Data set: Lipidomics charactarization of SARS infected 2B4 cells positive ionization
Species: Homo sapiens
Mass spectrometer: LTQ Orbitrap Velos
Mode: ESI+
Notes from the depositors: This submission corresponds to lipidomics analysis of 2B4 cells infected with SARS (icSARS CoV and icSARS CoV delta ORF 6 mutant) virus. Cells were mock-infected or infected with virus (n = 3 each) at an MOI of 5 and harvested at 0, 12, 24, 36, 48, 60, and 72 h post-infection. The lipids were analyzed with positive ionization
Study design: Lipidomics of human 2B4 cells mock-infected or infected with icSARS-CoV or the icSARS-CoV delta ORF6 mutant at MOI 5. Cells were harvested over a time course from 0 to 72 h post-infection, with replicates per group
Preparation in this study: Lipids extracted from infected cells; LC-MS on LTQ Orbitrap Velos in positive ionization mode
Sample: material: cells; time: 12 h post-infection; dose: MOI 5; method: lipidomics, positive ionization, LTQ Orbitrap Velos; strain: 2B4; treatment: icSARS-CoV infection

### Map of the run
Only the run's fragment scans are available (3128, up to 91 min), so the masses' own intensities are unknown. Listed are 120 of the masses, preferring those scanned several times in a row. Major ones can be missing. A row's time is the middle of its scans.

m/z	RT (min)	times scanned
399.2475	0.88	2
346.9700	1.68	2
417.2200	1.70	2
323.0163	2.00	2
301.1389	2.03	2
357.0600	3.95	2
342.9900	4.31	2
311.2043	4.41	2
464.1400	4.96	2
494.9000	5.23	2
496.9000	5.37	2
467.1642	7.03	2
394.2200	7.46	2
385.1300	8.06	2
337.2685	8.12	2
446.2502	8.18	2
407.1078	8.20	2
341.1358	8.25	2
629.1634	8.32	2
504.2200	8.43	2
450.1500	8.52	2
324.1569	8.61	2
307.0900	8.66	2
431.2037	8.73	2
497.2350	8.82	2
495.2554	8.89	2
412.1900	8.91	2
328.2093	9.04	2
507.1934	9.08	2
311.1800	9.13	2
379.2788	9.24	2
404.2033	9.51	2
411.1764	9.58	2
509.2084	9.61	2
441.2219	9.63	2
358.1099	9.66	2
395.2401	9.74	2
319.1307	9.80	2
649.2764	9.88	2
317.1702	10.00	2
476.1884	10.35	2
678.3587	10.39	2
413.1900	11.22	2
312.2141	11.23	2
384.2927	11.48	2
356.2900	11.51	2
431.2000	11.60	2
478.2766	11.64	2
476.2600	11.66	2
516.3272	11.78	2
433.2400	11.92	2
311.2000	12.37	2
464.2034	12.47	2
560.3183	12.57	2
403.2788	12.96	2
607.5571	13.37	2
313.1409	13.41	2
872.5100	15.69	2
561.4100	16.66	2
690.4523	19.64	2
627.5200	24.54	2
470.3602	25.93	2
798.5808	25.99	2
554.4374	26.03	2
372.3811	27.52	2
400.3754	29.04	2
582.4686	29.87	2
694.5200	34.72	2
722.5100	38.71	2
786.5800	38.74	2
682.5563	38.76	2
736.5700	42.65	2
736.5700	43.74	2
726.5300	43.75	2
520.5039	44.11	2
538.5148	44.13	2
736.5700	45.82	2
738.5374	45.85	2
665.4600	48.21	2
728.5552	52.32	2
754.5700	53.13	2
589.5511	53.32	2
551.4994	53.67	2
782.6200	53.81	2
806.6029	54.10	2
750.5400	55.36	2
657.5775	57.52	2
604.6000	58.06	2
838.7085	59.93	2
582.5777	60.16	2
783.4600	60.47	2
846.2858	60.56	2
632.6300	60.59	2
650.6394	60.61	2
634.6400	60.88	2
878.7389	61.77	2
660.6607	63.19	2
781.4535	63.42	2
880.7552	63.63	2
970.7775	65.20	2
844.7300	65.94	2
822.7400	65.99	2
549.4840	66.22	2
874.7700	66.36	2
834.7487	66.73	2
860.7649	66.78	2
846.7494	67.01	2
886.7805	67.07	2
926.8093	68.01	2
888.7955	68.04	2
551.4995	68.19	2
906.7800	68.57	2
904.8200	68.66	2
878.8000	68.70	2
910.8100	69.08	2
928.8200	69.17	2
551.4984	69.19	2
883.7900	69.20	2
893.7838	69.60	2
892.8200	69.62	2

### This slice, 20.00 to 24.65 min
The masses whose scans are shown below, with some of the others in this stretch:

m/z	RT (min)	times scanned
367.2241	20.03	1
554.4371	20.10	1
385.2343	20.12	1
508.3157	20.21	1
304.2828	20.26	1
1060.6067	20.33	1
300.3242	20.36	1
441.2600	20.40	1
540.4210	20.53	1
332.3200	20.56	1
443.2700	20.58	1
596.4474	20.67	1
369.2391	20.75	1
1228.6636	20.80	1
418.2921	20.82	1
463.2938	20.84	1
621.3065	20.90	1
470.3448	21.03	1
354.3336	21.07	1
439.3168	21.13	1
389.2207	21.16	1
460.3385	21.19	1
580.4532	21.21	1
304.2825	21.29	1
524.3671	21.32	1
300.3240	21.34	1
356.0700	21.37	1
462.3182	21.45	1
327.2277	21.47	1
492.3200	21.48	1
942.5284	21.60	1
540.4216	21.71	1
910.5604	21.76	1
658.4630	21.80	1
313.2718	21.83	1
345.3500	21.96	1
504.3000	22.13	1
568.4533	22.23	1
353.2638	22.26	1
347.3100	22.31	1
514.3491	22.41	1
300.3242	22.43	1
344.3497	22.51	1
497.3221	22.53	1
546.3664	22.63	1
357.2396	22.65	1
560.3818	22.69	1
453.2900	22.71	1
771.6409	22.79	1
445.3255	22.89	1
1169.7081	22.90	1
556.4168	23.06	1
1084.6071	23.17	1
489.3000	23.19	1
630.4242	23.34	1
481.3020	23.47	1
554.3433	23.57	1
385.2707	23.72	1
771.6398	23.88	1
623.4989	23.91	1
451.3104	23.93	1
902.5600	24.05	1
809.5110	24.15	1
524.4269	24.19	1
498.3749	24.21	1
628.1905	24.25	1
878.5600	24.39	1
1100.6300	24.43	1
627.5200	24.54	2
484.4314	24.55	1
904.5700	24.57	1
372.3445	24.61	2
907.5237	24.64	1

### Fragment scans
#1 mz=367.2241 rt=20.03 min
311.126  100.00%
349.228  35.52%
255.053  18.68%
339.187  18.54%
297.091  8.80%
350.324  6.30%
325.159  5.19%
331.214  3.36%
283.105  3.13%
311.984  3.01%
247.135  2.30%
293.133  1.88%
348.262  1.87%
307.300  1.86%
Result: Best ion formula, uncertain: C24H31O3+. This ion alone may not settle the call. Much of the strong signal is not assigned to this ion.

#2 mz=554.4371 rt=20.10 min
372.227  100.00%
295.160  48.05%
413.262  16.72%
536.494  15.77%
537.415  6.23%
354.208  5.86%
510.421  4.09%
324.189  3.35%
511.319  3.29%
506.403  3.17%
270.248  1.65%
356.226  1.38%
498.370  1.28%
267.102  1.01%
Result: Composition C32H60NO6+; not identified further. A better scan would help confirm this. Much of the strong signal is not assigned to this ion.

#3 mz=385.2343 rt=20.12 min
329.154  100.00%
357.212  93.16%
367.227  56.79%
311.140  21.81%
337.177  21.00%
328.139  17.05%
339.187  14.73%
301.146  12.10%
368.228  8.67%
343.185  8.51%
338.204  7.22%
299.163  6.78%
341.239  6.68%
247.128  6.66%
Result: Best ion formula, uncertain: C24H33O4+. Much of the strong signal is not assigned to this ion.

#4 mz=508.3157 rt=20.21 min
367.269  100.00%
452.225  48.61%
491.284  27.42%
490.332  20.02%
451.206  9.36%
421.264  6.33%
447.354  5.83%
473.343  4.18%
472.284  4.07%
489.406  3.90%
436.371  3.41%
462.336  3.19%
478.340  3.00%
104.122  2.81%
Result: Best ion formula, uncertain: C28H47NO5P+. This ion alone may not settle the call.

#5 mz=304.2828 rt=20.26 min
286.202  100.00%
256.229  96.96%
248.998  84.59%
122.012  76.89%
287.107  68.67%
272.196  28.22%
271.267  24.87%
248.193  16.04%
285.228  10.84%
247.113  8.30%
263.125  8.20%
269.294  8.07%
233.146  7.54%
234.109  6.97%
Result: Best ion formula, uncertain: C17H38NO3+. A better scan would help confirm this. Much of the strong signal is not assigned to this ion.

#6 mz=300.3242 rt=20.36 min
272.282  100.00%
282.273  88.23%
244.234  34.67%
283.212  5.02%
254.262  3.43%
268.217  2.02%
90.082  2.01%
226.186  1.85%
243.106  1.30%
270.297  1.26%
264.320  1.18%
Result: Best ion formula, uncertain: C19H42NO+. A better scan would help confirm this. Much of the strong signal is not assigned to this ion.

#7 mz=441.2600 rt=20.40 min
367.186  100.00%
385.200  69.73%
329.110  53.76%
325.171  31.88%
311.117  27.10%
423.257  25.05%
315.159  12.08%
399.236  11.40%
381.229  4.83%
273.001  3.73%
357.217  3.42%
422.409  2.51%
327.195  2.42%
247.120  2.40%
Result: Composition C27H37O5+; not identified further. A better scan would help confirm this. Much of the strong signal is not assigned to this ion.

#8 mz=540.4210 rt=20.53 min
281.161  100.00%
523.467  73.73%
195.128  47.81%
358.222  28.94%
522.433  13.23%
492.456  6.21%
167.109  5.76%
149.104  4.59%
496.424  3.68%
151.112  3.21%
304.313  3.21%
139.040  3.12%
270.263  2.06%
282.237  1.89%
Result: Best ion formula, uncertain: C31H58NO6+. A better scan would help confirm this.

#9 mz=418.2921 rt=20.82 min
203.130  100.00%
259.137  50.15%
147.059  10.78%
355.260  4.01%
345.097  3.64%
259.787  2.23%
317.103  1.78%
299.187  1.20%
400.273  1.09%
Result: Best ion formula, uncertain: C25H40NO4+. A better scan would help confirm this.

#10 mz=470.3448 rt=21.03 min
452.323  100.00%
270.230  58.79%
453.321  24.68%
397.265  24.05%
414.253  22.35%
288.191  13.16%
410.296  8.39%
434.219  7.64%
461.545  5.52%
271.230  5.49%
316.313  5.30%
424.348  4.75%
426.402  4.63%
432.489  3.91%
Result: Best ion formula, uncertain: C26H48NO6+. A better scan would help confirm this. Much of the strong signal is not assigned to this ion.

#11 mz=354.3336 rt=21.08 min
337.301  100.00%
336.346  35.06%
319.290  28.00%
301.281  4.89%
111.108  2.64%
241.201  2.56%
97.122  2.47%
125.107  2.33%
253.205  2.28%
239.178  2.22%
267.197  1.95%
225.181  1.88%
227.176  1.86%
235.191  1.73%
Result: Best ion formula, uncertain: C22H44NO2+. A better scan would help confirm this.

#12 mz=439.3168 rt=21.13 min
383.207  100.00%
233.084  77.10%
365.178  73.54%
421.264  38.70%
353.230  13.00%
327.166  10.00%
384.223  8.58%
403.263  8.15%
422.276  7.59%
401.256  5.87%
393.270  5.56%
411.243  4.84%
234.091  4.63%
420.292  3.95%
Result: Best ion formula, uncertain: C29H43O3+. A better scan would help confirm this. Much of the strong signal is not assigned to this ion.

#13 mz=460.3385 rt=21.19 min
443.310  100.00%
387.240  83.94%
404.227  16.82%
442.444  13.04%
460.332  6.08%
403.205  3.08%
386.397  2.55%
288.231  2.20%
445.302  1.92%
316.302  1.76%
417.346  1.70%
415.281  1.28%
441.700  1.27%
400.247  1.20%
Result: Best ion formula, uncertain: C28H46NO4+. A better scan would help confirm this.

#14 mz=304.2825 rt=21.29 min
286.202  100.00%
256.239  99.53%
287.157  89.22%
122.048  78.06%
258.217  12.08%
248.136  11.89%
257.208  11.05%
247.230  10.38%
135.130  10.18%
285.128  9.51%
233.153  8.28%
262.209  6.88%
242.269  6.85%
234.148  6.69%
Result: Best ion formula, uncertain: C17H38NO3+. A better scan would help confirm this.

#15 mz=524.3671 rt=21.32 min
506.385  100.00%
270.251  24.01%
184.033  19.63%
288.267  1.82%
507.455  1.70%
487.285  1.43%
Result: Best ion formula, uncertain: C26H55NO7P+. Much of the strong signal is not assigned to this ion.

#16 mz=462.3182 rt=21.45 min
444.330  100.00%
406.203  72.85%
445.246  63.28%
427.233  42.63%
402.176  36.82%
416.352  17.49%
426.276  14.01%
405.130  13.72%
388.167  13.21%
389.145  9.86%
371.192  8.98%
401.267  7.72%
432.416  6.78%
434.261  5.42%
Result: Best ion formula, uncertain: C27H44NO5+. A better scan would help confirm this. Much of the strong signal is not assigned to this ion.

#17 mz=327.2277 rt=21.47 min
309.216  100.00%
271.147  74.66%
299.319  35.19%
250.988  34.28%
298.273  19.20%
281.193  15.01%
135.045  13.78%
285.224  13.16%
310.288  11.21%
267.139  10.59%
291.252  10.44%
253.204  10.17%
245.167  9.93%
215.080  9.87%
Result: Precursor loses H2O to 309.216, HCl to 291.252.

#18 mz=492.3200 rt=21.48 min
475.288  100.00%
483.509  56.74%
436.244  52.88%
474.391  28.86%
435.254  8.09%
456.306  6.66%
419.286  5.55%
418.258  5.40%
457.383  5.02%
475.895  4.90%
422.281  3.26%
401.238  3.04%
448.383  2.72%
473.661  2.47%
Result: Best ion formula, uncertain: C28H47NO4P+. This ion alone may not settle the call. Much of the strong signal is not assigned to this ion.

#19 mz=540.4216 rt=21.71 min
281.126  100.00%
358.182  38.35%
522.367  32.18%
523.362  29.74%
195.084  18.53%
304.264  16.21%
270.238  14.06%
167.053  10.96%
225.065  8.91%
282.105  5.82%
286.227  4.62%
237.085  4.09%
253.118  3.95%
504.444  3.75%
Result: Best ion formula, uncertain: C31H58NO6+. A better scan would help confirm this.

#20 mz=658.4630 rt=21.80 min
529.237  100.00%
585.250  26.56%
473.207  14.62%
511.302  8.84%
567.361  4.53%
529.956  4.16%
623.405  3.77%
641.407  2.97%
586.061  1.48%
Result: Composition C39H64NO7+; not identified further. A better scan would help confirm this. Much of the strong signal is not assigned to this ion.

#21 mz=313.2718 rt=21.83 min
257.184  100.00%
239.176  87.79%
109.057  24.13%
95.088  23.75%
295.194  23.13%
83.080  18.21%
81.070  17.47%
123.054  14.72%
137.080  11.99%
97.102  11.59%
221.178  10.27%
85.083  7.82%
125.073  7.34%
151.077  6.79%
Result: Best ion formula, uncertain: C19H37O3+. Much of the strong signal is not assigned to this ion.

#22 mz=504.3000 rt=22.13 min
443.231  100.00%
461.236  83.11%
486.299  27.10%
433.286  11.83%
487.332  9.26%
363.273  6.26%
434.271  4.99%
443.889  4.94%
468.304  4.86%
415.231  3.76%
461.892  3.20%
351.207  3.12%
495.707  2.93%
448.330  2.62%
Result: Best ion formula, uncertain: C23H48NNaO7P+. A better scan would help confirm this. Much of the strong signal is not assigned to this ion.

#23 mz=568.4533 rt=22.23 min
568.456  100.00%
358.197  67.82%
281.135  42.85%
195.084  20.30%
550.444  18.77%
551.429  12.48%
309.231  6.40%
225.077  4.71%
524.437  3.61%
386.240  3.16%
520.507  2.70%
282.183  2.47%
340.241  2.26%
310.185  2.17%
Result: Best ion formula, uncertain: C33H62NO6+. A better scan would help confirm this.

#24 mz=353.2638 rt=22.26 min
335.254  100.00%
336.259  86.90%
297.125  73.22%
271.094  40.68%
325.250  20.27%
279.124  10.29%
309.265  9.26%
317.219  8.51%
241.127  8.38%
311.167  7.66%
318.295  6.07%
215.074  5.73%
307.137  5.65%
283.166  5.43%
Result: Best ion formula, uncertain: C19H38NaO4+. This ion alone may not settle the call.

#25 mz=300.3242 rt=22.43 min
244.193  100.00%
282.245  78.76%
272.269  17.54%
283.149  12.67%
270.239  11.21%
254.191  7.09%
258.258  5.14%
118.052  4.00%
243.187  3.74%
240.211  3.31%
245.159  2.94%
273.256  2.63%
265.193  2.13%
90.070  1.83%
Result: Best ion formula, uncertain: C19H42NO+. A better scan would help confirm this. Much of the strong signal is not assigned to this ion.

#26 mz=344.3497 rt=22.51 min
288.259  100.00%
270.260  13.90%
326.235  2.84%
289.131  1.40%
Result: Best ion formula, uncertain: C21H46NO2+. Much of the strong signal is not assigned to this ion.

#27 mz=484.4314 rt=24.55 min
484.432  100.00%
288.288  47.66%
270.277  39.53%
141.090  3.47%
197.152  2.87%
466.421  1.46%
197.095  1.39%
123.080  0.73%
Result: Best ion formula, uncertain: C29H58NO4+. Estimated probability 0.82.
Peak assignments:
  141.090 = C8H13O2+
  197.152 = C12H21O2+
  270.277 = C17H36NO+
  288.288 = C17H38NO2+
  484.432 = C29H58NO4+ (precursor)

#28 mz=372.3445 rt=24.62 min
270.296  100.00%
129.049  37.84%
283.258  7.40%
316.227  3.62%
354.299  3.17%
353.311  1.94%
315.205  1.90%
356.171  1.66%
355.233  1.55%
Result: Best ion formula, uncertain: C22H46NO3+. A better scan would help confirm this. Much of the strong signal is not assigned to this ion.

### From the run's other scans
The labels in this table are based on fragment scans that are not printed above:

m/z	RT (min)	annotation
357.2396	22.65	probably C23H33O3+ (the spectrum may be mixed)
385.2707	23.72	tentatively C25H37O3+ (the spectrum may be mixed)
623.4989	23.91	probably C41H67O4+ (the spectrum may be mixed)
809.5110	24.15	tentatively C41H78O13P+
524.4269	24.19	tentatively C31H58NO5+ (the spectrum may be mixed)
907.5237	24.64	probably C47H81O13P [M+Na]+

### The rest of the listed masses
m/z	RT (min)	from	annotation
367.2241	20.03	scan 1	tentatively C24H31O3+ (the spectrum may be mixed)
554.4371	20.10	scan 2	probably C32H60NO6+ (the spectrum may be mixed)
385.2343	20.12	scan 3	tentatively C24H33O4+ (the spectrum may be mixed)
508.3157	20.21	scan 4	tentatively C28H47NO5P+
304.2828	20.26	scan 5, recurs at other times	tentatively C17H38NO3+ (the spectrum may be mixed) (perhaps background, or a peak's tail)
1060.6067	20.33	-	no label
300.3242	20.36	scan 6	tentatively C19H42NO+ (the spectrum may be mixed)
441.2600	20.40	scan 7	probably C27H37O5+ (the spectrum may be mixed)
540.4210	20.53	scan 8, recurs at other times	tentatively C31H58NO6+ (perhaps background, or a peak's tail)
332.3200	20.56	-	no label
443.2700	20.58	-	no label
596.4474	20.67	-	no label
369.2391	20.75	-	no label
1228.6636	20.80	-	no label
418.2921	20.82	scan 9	tentatively C25H40NO4+
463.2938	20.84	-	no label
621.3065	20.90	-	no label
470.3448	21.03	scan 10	tentatively C26H48NO6+ (the spectrum may be mixed)
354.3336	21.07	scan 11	tentatively C22H44NO2+
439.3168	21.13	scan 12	tentatively C29H43O3+ (the spectrum may be mixed)
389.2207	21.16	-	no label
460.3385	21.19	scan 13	tentatively C28H46NO4+
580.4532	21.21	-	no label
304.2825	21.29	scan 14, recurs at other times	tentatively C17H38NO3+ (perhaps background, or a peak's tail)
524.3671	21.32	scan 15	tentatively C26H55NO7P+ (the spectrum may be mixed)
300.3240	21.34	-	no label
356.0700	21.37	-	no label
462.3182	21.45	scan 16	tentatively C27H44NO5+ (the spectrum may be mixed)
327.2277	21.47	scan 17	no label
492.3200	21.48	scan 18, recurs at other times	tentatively C28H47NO4P+ (the spectrum may be mixed) (perhaps background, or a peak's tail)
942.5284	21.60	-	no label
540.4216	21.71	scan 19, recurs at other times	tentatively C31H58NO6+ (perhaps background, or a peak's tail)
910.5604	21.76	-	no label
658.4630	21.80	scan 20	probably C39H64NO7+ (the spectrum may be mixed)
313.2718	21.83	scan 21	tentatively C19H37O3+ (the spectrum may be mixed)
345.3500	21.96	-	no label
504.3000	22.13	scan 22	tentatively C23H48NNaO7P+ (the spectrum may be mixed)
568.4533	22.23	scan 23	tentatively C33H62NO6+
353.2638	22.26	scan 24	tentatively C19H38NaO4+
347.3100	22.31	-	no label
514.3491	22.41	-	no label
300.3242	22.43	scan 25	tentatively C19H42NO+ (the spectrum may be mixed)
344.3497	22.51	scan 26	tentatively C21H46NO2+ (the spectrum may be mixed)
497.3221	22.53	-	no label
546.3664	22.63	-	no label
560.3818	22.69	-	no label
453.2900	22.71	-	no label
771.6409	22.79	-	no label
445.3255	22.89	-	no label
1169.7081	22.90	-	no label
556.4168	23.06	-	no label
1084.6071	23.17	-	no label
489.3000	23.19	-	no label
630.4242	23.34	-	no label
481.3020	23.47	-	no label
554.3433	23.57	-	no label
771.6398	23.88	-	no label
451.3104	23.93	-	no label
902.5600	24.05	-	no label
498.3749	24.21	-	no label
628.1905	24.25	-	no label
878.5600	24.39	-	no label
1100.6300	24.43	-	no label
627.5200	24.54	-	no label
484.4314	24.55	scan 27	tentatively C29H58NO4+
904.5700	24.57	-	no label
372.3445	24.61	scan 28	tentatively C22H46NO3+ (the spectrum may be mixed)